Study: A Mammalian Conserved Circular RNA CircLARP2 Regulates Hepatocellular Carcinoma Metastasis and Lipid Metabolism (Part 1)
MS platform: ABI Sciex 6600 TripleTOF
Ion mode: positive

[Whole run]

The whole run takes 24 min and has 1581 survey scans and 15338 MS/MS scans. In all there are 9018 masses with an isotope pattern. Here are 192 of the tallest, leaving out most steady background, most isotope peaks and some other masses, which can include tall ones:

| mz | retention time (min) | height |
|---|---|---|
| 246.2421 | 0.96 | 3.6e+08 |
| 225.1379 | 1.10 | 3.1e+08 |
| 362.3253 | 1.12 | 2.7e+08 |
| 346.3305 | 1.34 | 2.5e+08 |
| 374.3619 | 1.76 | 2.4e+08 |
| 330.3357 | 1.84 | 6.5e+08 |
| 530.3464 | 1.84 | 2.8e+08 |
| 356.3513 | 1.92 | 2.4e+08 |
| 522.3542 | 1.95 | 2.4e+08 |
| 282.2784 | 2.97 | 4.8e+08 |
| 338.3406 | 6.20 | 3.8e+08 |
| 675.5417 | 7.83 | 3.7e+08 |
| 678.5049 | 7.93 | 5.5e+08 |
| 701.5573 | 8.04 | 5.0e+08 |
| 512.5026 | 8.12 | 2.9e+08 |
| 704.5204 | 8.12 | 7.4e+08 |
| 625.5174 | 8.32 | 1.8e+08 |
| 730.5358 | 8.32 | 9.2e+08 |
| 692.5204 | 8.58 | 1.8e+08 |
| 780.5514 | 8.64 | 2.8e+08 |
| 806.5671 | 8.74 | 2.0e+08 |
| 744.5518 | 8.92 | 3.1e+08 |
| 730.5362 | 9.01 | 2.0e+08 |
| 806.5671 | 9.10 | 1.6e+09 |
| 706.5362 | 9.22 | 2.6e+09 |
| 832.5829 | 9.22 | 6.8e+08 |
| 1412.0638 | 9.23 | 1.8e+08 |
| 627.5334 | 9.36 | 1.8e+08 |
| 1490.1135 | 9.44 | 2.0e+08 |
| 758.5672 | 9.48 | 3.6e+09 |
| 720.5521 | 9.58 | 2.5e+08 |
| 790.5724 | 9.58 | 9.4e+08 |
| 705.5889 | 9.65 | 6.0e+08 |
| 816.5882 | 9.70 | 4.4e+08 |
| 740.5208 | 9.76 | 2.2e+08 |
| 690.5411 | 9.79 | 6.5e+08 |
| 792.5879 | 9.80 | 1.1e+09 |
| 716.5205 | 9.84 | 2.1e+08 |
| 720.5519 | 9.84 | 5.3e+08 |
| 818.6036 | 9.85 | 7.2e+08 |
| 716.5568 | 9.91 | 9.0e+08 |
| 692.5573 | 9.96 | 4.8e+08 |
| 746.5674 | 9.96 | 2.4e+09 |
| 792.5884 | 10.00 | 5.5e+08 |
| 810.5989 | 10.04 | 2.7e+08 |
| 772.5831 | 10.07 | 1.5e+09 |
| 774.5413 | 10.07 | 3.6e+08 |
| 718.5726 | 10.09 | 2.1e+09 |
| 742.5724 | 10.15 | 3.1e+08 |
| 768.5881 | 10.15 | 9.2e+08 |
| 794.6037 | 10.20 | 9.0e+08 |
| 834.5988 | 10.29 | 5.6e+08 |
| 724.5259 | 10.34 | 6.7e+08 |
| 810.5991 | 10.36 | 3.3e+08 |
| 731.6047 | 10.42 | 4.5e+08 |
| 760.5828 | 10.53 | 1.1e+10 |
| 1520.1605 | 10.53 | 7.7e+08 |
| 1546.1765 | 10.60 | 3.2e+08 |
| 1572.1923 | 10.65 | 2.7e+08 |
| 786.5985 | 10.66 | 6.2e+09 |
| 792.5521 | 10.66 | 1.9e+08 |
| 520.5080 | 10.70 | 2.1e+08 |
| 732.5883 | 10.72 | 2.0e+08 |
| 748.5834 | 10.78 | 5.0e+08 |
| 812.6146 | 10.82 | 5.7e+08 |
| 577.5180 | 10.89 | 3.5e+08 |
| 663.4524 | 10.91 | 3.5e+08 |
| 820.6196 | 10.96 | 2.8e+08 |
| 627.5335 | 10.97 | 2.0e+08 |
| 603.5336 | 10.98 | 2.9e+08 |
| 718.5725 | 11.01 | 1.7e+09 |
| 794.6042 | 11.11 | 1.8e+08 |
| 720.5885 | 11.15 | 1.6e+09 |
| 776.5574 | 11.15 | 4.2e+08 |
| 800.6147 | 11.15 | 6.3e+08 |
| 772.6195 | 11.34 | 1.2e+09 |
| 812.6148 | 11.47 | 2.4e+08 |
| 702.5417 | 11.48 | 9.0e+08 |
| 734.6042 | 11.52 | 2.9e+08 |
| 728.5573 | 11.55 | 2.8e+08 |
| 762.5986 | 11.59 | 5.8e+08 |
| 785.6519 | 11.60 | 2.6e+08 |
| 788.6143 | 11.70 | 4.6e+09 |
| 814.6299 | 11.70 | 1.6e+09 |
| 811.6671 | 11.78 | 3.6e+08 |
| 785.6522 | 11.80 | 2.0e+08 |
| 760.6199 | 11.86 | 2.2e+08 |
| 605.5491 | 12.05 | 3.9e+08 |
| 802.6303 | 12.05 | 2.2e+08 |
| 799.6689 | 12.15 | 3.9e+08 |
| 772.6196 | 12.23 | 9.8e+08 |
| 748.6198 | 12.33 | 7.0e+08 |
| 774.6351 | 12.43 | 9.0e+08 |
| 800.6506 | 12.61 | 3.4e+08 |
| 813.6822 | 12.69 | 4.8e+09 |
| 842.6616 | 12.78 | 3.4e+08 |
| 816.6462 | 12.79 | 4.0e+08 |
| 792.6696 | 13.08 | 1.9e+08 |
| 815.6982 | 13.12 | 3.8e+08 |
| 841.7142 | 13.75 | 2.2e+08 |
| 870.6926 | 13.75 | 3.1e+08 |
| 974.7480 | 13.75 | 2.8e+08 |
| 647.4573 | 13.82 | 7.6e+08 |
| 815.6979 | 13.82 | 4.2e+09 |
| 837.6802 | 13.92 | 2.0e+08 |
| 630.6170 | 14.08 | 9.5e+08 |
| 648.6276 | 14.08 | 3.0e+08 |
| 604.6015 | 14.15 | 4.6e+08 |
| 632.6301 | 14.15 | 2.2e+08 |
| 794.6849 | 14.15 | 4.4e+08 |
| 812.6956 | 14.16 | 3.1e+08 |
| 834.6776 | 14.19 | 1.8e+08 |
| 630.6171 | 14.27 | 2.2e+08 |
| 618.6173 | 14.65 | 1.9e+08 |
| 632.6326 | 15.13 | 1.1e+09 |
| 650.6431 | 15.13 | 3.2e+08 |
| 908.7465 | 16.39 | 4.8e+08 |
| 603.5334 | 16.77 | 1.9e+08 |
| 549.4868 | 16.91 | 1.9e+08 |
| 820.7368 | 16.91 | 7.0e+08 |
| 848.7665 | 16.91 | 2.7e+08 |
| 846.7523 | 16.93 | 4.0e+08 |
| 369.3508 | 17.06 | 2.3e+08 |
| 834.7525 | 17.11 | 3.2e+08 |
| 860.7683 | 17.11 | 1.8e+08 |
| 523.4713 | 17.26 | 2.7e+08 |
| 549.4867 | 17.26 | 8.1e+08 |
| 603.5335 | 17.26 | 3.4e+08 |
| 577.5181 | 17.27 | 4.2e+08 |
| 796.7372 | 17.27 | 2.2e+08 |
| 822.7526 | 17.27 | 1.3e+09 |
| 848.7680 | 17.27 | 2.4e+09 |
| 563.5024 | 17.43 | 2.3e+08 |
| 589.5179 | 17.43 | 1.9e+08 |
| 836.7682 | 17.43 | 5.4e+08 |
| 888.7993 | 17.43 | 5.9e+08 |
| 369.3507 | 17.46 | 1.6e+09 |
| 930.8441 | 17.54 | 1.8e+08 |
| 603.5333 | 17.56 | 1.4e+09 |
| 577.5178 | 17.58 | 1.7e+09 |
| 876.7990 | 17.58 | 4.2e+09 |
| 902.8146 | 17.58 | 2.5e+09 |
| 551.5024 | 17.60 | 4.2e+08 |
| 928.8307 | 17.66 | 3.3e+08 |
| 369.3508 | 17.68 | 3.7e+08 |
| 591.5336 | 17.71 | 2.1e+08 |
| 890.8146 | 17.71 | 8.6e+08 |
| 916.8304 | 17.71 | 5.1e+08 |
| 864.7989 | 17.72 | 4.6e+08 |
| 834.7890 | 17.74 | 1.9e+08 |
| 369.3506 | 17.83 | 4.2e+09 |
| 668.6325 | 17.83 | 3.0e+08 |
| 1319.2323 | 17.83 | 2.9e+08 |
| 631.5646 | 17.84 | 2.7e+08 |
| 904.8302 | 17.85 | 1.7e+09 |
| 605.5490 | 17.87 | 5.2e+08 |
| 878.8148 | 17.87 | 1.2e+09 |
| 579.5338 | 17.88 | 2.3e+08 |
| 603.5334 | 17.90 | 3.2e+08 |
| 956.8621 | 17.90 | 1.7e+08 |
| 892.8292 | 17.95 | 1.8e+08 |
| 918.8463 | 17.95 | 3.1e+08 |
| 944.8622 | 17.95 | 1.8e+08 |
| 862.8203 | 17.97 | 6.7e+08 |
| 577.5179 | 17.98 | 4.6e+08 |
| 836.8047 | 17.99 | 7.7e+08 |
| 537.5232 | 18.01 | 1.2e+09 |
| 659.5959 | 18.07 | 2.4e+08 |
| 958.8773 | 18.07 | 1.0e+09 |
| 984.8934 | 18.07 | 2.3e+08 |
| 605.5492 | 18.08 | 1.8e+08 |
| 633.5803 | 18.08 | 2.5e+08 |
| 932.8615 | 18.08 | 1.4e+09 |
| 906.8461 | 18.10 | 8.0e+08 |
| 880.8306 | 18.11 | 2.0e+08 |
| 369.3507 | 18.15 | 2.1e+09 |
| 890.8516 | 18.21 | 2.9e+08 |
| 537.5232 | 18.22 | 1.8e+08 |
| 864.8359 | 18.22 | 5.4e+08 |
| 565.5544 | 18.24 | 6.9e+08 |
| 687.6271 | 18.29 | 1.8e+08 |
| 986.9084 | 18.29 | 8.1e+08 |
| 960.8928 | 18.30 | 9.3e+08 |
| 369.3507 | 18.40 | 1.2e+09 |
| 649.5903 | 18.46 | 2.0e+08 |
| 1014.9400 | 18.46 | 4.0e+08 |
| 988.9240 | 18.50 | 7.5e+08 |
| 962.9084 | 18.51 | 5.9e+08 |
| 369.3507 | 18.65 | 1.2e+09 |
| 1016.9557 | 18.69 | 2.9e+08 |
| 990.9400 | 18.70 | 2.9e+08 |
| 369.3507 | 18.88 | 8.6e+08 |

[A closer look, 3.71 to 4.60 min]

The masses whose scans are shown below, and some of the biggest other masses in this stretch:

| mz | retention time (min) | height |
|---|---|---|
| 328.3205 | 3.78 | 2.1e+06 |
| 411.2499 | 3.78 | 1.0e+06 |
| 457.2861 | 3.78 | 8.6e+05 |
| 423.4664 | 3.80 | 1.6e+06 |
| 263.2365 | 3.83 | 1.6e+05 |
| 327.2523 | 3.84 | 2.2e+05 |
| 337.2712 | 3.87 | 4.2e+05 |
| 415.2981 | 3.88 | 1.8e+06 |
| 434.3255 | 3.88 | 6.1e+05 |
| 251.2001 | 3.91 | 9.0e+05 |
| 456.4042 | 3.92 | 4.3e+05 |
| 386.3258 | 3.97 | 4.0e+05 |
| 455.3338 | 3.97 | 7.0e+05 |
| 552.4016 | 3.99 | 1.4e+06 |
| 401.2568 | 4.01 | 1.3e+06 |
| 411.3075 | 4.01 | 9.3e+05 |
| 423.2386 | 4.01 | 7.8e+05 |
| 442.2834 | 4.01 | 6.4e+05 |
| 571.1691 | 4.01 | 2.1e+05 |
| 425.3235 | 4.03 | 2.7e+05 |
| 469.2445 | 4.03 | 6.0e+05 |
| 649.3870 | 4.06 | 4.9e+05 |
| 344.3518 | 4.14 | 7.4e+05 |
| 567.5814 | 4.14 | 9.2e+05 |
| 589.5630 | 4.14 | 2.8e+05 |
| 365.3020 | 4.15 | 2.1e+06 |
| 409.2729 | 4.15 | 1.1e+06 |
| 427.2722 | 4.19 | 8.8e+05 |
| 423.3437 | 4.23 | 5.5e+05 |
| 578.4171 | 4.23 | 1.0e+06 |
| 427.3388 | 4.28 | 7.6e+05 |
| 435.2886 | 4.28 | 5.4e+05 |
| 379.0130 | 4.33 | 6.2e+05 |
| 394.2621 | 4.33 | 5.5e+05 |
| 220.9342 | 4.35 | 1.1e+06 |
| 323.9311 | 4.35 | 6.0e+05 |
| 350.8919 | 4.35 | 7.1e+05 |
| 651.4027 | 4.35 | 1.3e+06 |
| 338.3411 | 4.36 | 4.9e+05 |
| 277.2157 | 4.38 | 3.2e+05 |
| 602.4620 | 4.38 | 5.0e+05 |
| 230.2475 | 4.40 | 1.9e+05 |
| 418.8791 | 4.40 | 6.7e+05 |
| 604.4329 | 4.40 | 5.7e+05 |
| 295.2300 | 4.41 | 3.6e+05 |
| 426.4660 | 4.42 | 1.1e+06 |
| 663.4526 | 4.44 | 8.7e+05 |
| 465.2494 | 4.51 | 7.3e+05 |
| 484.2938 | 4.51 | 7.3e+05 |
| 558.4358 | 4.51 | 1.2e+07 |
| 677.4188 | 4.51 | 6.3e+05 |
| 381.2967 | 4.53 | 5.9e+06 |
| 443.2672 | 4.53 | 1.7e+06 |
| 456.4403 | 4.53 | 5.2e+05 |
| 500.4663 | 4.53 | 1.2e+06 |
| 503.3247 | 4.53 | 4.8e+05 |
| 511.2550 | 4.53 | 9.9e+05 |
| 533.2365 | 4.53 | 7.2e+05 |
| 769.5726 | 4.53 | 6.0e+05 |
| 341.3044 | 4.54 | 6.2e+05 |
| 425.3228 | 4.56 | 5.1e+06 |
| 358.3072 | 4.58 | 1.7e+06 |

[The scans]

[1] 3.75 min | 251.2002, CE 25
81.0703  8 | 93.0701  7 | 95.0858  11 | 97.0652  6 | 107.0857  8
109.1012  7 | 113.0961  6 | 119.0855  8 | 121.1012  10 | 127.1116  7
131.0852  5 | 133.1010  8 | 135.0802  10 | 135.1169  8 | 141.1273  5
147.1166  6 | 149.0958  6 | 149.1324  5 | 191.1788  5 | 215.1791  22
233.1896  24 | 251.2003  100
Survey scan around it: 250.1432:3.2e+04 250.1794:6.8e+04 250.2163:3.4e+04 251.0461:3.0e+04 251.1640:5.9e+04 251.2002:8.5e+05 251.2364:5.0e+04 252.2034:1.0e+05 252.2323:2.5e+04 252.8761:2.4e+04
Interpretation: Ion formula C16H27O2+; adduct and structure open.
Peaks:
  m/z 81.0703 C6H9+
  m/z 93.0701 C7H9+
  m/z 95.0858 C7H11+
  m/z 97.0652 C6H9O+
  m/z 107.0857 C8H11+
  m/z 109.1012 C8H13+
  m/z 113.0961 C7H13O+
  m/z 119.0855 C9H11+
  m/z 121.1012 C9H13+
  m/z 127.1116 C8H15O+
  m/z 131.0852 C10H11+
  m/z 133.1010 C10H13+
  m/z 135.0802 C9H11O+
  m/z 135.1169 C10H15+
  m/z 141.1273 C9H17O+
  m/z 147.1166 C11H15+
  m/z 149.0958 C10H13O+
  m/z 149.1324 C11H17+
  m/z 191.1788 C14H23+ loss of C2H4O2
  m/z 215.1791 C16H23+ loss of 2 H2O
  m/z 233.1896 C16H25O+ loss of H2O
  m/z 251.2003 C16H27O2+ (precursor)

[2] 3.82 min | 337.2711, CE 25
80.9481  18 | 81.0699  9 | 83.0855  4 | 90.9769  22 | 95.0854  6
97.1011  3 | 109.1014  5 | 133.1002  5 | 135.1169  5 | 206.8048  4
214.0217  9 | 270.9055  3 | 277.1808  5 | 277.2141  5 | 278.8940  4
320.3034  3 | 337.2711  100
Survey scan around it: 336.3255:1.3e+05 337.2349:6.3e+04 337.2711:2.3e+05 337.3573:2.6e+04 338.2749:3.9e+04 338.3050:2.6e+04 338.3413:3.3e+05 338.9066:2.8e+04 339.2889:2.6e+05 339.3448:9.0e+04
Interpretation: Fragments with one fitting formula: 135.1169 C10H15+, 109.1014 C8H13+, 97.1011 C7H13+, 95.0854 C7H11+, 83.0855 C6H11+, 81.0699 C6H9+.

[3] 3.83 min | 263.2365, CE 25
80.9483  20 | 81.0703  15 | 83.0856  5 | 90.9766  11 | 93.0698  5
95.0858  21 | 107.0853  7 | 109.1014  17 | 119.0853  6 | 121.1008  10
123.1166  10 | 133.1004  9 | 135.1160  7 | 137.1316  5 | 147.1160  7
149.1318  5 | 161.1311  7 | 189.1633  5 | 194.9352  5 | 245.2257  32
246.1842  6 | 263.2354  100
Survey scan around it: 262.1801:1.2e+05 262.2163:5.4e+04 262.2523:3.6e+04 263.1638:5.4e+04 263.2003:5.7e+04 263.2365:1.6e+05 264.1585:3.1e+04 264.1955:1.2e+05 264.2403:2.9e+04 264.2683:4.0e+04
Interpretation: Losses from the precursor: H2O to 245.2257. Fragments with one fitting formula: 123.1166 C9H15+, 121.1008 C9H13+, 119.0853 C9H11+, 109.1014 C8H13+, 107.0853 C8H11+, 95.0858 C7H11+, 93.0698 C7H9+, 83.0856 C6H11+, 81.0703 C6H9+.

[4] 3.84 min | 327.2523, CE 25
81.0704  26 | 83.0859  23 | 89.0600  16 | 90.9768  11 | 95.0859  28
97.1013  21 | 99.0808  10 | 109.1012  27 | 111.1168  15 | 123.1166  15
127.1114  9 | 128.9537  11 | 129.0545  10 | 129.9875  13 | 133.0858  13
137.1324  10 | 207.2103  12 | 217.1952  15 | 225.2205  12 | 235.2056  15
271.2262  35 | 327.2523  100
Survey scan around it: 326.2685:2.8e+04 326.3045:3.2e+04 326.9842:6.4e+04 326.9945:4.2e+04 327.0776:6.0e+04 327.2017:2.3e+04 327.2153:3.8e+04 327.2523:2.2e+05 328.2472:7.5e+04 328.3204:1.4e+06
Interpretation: Ion formula C19H35O4+; adduct and structure open.
Peaks:
  m/z 81.0704 C6H9+
  m/z 83.0859 C6H11+
  m/z 95.0859 C7H11+
  m/z 97.1013 C7H13+
  m/z 99.0808 C6H11O+
  m/z 109.1012 C8H13+
  m/z 111.1168 C8H15+
  m/z 123.1166 C9H15+
  m/z 127.1114 C8H15O+
  m/z 129.0545 C6H9O3+
  m/z 137.1324 C10H17+
  m/z 207.2103 C15H27+
  m/z 217.1952 C16H25+
  m/z 235.2056 C16H27O+ loss of C3H8O3
  m/z 271.2262 C16H31O3+ loss of C3H4O
  m/z 327.2523 C19H35O4+ (precursor)

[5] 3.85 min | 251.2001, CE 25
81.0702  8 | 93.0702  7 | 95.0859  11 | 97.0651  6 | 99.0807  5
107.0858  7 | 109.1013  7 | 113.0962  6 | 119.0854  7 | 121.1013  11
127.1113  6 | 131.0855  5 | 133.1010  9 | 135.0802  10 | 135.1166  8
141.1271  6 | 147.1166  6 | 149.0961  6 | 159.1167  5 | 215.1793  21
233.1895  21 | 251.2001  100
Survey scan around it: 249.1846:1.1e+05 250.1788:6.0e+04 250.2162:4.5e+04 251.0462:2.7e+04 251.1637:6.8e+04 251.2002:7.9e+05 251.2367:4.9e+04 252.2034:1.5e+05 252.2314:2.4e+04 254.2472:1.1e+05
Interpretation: Ion formula C16H27O2+; adduct and structure open.
Peaks:
  m/z 81.0702 C6H9+
  m/z 93.0702 C7H9+
  m/z 95.0859 C7H11+
  m/z 97.0651 C6H9O+
  m/z 99.0807 C6H11O+
  m/z 107.0858 C8H11+
  m/z 109.1013 C8H13+
  m/z 113.0962 C7H13O+
  m/z 119.0854 C9H11+
  m/z 121.1013 C9H13+
  m/z 127.1113 C8H15O+
  m/z 131.0855 C10H11+
  m/z 133.1010 C10H13+
  m/z 135.0802 C9H11O+
  m/z 135.1166 C10H15+
  m/z 141.1271 C9H17O+
  m/z 147.1166 C11H15+
  m/z 149.0961 C10H13O+
  m/z 215.1793 C16H23+ loss of 2 H2O
  m/z 233.1895 C16H25O+ loss of H2O
  m/z 251.2001 C16H27O2+ (precursor)

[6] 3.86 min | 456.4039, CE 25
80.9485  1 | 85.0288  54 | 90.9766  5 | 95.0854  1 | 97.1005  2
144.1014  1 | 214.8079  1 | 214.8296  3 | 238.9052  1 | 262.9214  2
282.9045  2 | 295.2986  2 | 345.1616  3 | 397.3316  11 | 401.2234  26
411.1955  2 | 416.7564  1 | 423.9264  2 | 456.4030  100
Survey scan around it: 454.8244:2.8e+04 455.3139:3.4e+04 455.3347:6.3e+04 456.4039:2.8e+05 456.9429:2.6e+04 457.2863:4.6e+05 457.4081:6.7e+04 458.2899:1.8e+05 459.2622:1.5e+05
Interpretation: acylcarnitine; CAR 20:0; C27H53NO4; [M+H]+.
Peaks:
  m/z 85.0288 C4H5O2+
  m/z 397.3316 C24H45O4+ loss of C3H9N
  m/z 456.4030 C27H54NO4+ (precursor)

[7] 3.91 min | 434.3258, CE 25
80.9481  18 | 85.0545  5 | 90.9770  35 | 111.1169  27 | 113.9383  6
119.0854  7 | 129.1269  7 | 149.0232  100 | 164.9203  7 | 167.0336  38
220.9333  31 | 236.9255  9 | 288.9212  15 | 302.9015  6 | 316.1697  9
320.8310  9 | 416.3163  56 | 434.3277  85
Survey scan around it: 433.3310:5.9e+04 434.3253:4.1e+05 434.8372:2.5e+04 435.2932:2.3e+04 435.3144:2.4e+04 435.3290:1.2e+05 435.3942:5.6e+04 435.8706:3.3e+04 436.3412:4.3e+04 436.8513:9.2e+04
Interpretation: Ion formula C26H44NO4+; adduct and structure open.
Peaks:
  m/z 111.1169 C8H15+
  m/z 119.0854 C9H11+
  m/z 129.1269 C8H17O+
  m/z 149.0232 C8H5O3+
  m/z 167.0336 C8H7O4+
  m/z 416.3163 C26H42NO3+ loss of H2O
  m/z 434.3277 C26H44NO4+ (precursor)

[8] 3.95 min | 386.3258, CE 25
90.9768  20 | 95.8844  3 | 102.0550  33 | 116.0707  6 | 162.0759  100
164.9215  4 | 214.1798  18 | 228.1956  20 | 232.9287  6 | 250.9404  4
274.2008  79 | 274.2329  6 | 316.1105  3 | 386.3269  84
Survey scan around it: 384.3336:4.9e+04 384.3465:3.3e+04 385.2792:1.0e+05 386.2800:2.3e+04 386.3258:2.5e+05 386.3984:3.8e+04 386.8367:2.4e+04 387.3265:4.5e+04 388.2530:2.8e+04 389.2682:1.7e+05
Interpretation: Tentative composition C22H44NO4+. Likely class: Carboxylic acids and derivatives.
Peaks:
  m/z 102.0550 C4H8NO2+
  m/z 116.0707 C5H10NO2+
  m/z 162.0759 C6H12NO4+
  m/z 214.1798 C12H24NO2+
  m/z 228.1956 C13H26NO2+
  m/z 274.2008 C14H28NO4+
  m/z 386.3269 C22H44NO4+ (precursor)

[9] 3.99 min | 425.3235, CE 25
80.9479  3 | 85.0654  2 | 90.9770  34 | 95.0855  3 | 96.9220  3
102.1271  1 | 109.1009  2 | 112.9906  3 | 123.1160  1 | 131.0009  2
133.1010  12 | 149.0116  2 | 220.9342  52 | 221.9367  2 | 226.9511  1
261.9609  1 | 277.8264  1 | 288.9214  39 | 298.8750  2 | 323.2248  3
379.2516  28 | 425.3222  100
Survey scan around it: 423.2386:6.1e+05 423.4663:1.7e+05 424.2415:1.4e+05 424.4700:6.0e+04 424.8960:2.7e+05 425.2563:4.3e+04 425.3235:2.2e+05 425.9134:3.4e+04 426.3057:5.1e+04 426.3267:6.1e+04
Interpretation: Fragments with one fitting formula: 133.1010 C10H13+, 95.0855 C7H11+. The spectrum may be mixed.

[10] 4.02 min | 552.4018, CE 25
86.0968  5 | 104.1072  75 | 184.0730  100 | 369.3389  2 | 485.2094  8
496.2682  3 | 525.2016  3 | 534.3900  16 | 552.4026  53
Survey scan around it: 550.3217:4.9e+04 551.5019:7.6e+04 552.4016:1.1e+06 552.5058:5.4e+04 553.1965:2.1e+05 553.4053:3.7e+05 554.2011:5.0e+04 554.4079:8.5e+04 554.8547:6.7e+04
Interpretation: Level 3: LPC 20:0 | C28H58NO7P | [M+H]+.
Peaks:
  m/z 86.0968 C5H12N+
  m/z 104.1072 C5H14NO+
  m/z 184.0730 C5H15NO4P+
  m/z 552.4026 C28H59NO7P+ (precursor)

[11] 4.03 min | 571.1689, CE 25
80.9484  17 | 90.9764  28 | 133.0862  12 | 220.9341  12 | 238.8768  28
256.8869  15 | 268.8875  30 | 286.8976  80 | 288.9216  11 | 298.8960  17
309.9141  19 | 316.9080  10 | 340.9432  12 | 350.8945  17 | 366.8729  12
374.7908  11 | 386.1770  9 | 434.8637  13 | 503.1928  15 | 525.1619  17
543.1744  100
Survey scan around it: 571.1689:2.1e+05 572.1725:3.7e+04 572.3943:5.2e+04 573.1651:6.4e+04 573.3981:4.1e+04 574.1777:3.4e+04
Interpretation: Losses from the precursor: CO to 543.1744. Fragments with one fitting formula: 133.0862 C6H13O3+.

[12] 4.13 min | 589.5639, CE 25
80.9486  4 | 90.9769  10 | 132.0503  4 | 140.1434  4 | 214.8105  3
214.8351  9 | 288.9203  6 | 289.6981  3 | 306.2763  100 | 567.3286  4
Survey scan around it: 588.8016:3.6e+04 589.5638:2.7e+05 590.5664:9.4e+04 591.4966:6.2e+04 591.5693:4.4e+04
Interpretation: Ion formula C36H74N2NaO2+; adduct and structure open. Another ion of the same compound would help confirm this.
Peaks:
  m/z 306.2763 C18H37NNaO+

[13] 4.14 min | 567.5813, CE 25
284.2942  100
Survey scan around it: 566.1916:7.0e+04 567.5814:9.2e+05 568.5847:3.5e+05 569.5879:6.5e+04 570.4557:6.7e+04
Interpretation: Ion formula C36H75N2O2+; adduct and structure open.
Peaks:
  m/z 284.2942 C18H38NO+

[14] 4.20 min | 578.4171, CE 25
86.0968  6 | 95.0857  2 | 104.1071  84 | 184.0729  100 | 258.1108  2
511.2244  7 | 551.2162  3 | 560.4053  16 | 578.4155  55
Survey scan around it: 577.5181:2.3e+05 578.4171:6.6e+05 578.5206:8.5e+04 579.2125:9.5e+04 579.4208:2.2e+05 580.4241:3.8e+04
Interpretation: lysophosphatidylcholine; LPC 22:1; C30H60NO7P; [M+H]+. Double-bond position and branching are not determined.
Peaks:
  m/z 86.0968 C5H12N+
  m/z 104.1071 C5H14NO+
  m/z 184.0729 C5H15NO4P+
  m/z 578.4155 C30H61NO7P+ (precursor)

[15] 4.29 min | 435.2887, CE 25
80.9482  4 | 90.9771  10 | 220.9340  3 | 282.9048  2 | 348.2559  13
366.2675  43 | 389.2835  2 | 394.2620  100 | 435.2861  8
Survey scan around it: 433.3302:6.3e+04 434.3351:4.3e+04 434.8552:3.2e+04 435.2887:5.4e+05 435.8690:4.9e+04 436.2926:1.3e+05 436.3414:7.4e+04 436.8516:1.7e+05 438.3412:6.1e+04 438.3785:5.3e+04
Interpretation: Candidate ion formulas, none certain: C23H40N4O2P+ 0.27.

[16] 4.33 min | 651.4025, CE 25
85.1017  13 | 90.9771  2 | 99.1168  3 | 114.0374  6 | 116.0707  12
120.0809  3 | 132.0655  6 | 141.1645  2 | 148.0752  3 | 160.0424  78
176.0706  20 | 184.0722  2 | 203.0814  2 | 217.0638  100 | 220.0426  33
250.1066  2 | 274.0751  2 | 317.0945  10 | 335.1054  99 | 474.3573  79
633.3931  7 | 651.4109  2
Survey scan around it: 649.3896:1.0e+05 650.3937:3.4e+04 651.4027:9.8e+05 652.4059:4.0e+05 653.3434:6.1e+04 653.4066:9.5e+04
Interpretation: Fragments with one fitting formula: 132.0655 C5H10NO3+, 116.0707 C5H10NO2+, 85.1017 C6H13+.

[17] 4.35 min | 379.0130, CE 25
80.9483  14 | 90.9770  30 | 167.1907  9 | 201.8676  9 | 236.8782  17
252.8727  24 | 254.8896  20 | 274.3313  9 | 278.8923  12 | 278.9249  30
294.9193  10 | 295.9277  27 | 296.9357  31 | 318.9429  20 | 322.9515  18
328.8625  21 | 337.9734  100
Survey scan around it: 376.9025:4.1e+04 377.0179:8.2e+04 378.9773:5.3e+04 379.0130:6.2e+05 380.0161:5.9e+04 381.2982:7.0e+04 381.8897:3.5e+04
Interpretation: Reads as inorganic or metal-containing ion.

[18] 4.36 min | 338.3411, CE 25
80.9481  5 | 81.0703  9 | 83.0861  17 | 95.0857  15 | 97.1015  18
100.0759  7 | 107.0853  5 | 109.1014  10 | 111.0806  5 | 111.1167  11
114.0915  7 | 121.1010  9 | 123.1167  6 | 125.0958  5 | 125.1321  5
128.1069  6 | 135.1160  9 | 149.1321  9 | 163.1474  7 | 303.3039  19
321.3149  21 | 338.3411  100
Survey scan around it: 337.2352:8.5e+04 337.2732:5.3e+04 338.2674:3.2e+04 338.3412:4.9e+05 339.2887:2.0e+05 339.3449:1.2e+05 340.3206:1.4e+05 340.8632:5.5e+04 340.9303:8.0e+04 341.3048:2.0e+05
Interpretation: C22H44NO+; most likely C22H43NO as [M+H]+. No structure assigned. Likely class: Fatty Acyls.
Peaks:
  m/z 81.0703 C6H9+
  m/z 83.0861 C6H11+
  m/z 95.0857 C7H11+
  m/z 97.1015 C7H13+
  m/z 100.0759 C5H10NO+
  m/z 107.0853 C8H11+
  m/z 109.1014 C8H13+
  m/z 111.0806 C7H11O+
  m/z 111.1167 C8H15+
  m/z 114.0915 C6H12NO+
  m/z 121.1010 C9H13+
  m/z 123.1167 C9H15+
  m/z 125.0958 C8H13O+
  m/z 125.1321 C9H17+
  m/z 128.1069 C7H14NO+
  m/z 135.1160 C10H15+
  m/z 149.1321 C11H17+
  m/z 163.1474 C12H19+
  m/z 303.3039 C22H39+ loss of H2O + NH3
  m/z 321.3149 C22H41O+ loss of NH3
  m/z 338.3411 C22H44NO+ (precursor)

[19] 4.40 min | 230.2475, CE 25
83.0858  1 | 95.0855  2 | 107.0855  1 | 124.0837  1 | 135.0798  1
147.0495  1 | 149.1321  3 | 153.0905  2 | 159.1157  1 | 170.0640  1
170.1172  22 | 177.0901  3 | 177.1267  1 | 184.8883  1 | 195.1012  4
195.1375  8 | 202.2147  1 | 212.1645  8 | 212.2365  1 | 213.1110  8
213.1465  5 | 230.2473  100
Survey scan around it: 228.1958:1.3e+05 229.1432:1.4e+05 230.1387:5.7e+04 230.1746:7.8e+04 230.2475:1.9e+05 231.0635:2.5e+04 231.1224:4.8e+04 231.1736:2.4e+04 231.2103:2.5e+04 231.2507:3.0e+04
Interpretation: Tentative composition C14H32NO+. This spectrum alone may not be enough to confirm it.

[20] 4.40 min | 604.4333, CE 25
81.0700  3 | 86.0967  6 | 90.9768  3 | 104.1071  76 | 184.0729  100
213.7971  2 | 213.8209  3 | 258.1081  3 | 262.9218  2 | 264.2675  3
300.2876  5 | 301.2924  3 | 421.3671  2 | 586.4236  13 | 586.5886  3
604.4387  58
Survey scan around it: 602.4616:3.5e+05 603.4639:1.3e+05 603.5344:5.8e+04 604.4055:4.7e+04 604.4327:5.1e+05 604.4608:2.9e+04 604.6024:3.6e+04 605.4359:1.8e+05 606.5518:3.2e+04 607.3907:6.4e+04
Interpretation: LPC 24:2, C32H62NO7P, [M+H]+; lysophosphatidylcholine by its class-specific fragments. The chain is known only by its carbons and double bonds.
Peaks:
  m/z 86.0967 C5H12N+
  m/z 104.1071 C5H14NO+
  m/z 184.0729 C5H15NO4P+
  m/z 586.4236 C32H61NO6P+ loss of H2O
  m/z 604.4387 C32H63NO7P+ (precursor)

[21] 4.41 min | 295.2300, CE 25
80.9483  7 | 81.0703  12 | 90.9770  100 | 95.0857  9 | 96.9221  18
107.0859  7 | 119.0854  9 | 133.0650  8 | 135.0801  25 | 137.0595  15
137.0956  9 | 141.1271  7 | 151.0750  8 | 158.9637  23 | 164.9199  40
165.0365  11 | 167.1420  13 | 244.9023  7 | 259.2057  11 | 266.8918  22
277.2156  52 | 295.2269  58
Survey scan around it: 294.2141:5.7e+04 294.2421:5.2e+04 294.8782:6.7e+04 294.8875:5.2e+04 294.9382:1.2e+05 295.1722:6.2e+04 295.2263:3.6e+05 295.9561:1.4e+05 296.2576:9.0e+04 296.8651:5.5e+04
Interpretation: Fragments with one fitting formula: 95.0857 C7H11+, 81.0703 C6H9+.

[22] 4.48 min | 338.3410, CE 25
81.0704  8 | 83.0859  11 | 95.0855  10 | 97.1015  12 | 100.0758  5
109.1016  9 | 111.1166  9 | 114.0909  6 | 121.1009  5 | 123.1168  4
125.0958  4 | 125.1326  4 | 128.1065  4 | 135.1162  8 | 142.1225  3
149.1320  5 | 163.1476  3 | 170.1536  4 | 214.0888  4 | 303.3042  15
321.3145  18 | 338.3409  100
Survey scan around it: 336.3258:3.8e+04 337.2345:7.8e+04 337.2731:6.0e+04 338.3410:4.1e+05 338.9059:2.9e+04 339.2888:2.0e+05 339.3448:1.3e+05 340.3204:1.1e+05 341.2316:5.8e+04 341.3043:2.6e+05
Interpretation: C22H44NO+; most likely C22H43NO as [M+H]+. No structure assigned. Likely class: Fatty Acyls.
Peaks:
  m/z 81.0704 C6H9+
  m/z 83.0859 C6H11+
  m/z 95.0855 C7H11+
  m/z 97.1015 C7H13+
  m/z 100.0758 C5H10NO+
  m/z 109.1016 C8H13+
  m/z 111.1166 C8H15+
  m/z 114.0909 C6H12NO+
  m/z 121.1009 C9H13+
  m/z 123.1168 C9H15+
  m/z 125.0958 C8H13O+
  m/z 125.1326 C9H17+
  m/z 128.1065 C7H14NO+
  m/z 135.1162 C10H15+
  m/z 142.1225 C8H16NO+
  m/z 149.1320 C11H17+
  m/z 163.1476 C12H19+
  m/z 170.1536 C10H20NO+
  m/z 303.3042 C22H39+ loss of H2O + NH3
  m/z 321.3145 C22H41O+ loss of NH3
  m/z 338.3409 C22H44NO+ (precursor)

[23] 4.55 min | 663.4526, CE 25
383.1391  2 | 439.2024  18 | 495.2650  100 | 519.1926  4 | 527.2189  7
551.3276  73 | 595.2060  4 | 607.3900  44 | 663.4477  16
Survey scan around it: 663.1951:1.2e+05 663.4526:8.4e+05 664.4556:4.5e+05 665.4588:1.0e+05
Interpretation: Neutral formula C42H63O4P ([M+H]+); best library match Tris(2,4-di-tert-butylphenyl)phosphate, SMILES CC(C)(C)c1ccc(OP(=O)(Oc2ccc(C(C)(C)C)cc2C(C)(C)C)Oc2ccc(C(C)(C)C)cc2C(C)(C)C)c(C(C)(C)C)c1. Compound class: Organic phosphoric acids and derivatives.
Peaks:
  m/z 439.2024 C26H32O4P+
  m/z 495.2650 C30H40O4P+
  m/z 551.3276 C34H48O4P+
  m/z 607.3900 C38H56O4P+ loss of C4H8
  m/z 663.4477 C42H64O4P+ (precursor)

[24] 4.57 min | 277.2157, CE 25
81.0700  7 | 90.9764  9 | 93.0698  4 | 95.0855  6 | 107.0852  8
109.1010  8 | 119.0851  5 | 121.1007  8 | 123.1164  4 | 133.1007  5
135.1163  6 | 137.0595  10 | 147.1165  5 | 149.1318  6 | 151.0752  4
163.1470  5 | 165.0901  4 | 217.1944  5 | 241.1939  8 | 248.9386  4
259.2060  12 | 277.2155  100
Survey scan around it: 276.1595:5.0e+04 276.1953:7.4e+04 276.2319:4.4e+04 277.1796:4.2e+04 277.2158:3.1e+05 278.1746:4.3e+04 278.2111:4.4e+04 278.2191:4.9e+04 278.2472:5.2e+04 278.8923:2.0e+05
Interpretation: Ion formula C18H29O2+; adduct and structure open.
Peaks:
  m/z 81.0700 C6H9+
  m/z 93.0698 C7H9+
  m/z 95.0855 C7H11+
  m/z 107.0852 C8H11+
  m/z 109.1010 C8H13+
  m/z 119.0851 C9H11+
  m/z 121.1007 C9H13+
  m/z 123.1164 C9H15+
  m/z 133.1007 C10H13+
  m/z 135.1163 C10H15+
  m/z 137.0595 C8H9O2+
  m/z 147.1165 C11H15+
  m/z 149.1318 C11H17+
  m/z 151.0752 C9H11O2+
  m/z 217.1944 C16H25+ loss of C2H4O2
  m/z 259.2060 C18H27O+ loss of H2O
  m/z 277.2155 C18H29O2+ (precursor)

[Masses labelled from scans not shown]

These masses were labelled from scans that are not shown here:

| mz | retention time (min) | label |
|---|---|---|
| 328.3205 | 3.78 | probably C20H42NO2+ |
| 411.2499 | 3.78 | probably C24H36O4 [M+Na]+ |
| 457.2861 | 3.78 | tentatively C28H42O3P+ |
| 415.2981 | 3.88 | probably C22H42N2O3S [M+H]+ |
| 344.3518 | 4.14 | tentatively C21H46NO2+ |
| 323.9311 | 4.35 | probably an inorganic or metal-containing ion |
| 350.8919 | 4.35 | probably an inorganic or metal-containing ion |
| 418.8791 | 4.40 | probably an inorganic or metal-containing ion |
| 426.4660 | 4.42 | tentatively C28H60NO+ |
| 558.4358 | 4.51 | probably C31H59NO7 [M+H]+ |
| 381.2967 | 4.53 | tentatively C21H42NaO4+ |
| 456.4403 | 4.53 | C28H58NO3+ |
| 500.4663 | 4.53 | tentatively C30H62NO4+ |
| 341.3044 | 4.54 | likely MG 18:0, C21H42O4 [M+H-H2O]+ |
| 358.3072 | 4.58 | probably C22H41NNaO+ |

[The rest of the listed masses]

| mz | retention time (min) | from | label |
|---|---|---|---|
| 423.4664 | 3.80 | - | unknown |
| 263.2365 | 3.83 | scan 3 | unknown |
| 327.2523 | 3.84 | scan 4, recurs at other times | C19H35O4+ (perhaps background, or a peak's tail) |
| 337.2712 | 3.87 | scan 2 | unknown |
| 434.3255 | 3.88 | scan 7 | C26H44NO4+ |
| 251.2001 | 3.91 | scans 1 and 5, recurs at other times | C16H27O2+ (perhaps background, or a peak's tail) |
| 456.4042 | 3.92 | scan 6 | CAR 20:0, C27H53NO4 [M+H]+ |
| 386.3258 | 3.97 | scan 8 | tentatively C22H44NO4+ |
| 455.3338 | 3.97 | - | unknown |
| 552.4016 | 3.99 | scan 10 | LPC 20:0, C28H58NO7P [M+H]+ |
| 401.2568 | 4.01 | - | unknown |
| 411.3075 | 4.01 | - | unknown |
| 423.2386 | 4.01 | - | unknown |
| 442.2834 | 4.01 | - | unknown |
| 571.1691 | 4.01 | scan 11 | unknown |
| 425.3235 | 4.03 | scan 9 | unknown |
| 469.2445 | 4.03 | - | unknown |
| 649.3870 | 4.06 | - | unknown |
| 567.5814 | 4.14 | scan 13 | C36H75N2O2+ |
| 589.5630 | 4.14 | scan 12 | probably C36H74N2NaO2+ |
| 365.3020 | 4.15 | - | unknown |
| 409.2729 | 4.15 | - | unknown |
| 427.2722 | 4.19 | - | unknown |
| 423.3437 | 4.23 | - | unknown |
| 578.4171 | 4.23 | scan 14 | LPC 22:1, C30H60NO7P [M+H]+ |
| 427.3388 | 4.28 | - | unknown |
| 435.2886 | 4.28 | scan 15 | unknown |
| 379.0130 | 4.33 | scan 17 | probably an inorganic or metal-containing ion |
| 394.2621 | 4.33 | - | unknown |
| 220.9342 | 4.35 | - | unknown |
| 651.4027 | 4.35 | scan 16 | unknown |
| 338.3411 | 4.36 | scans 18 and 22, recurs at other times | probably C22H43NO [M+H]+ (perhaps background, or a peak's tail) |
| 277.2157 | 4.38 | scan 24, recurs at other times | C18H29O2+ (perhaps background, or a peak's tail) |
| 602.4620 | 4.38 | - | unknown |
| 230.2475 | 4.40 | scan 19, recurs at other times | tentatively C14H32NO+ (perhaps background, or a peak's tail) |
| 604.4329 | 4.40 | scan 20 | LPC 24:2, C32H62NO7P [M+H]+ |
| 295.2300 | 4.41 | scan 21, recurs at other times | unknown (perhaps background, or a peak's tail) |
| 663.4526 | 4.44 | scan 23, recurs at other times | putatively Tris(2,4-di-tert-butylphenyl)phosphate, C42H63O4P [M+H]+, usually a lab contaminant (perhaps background, or a peak's tail) |
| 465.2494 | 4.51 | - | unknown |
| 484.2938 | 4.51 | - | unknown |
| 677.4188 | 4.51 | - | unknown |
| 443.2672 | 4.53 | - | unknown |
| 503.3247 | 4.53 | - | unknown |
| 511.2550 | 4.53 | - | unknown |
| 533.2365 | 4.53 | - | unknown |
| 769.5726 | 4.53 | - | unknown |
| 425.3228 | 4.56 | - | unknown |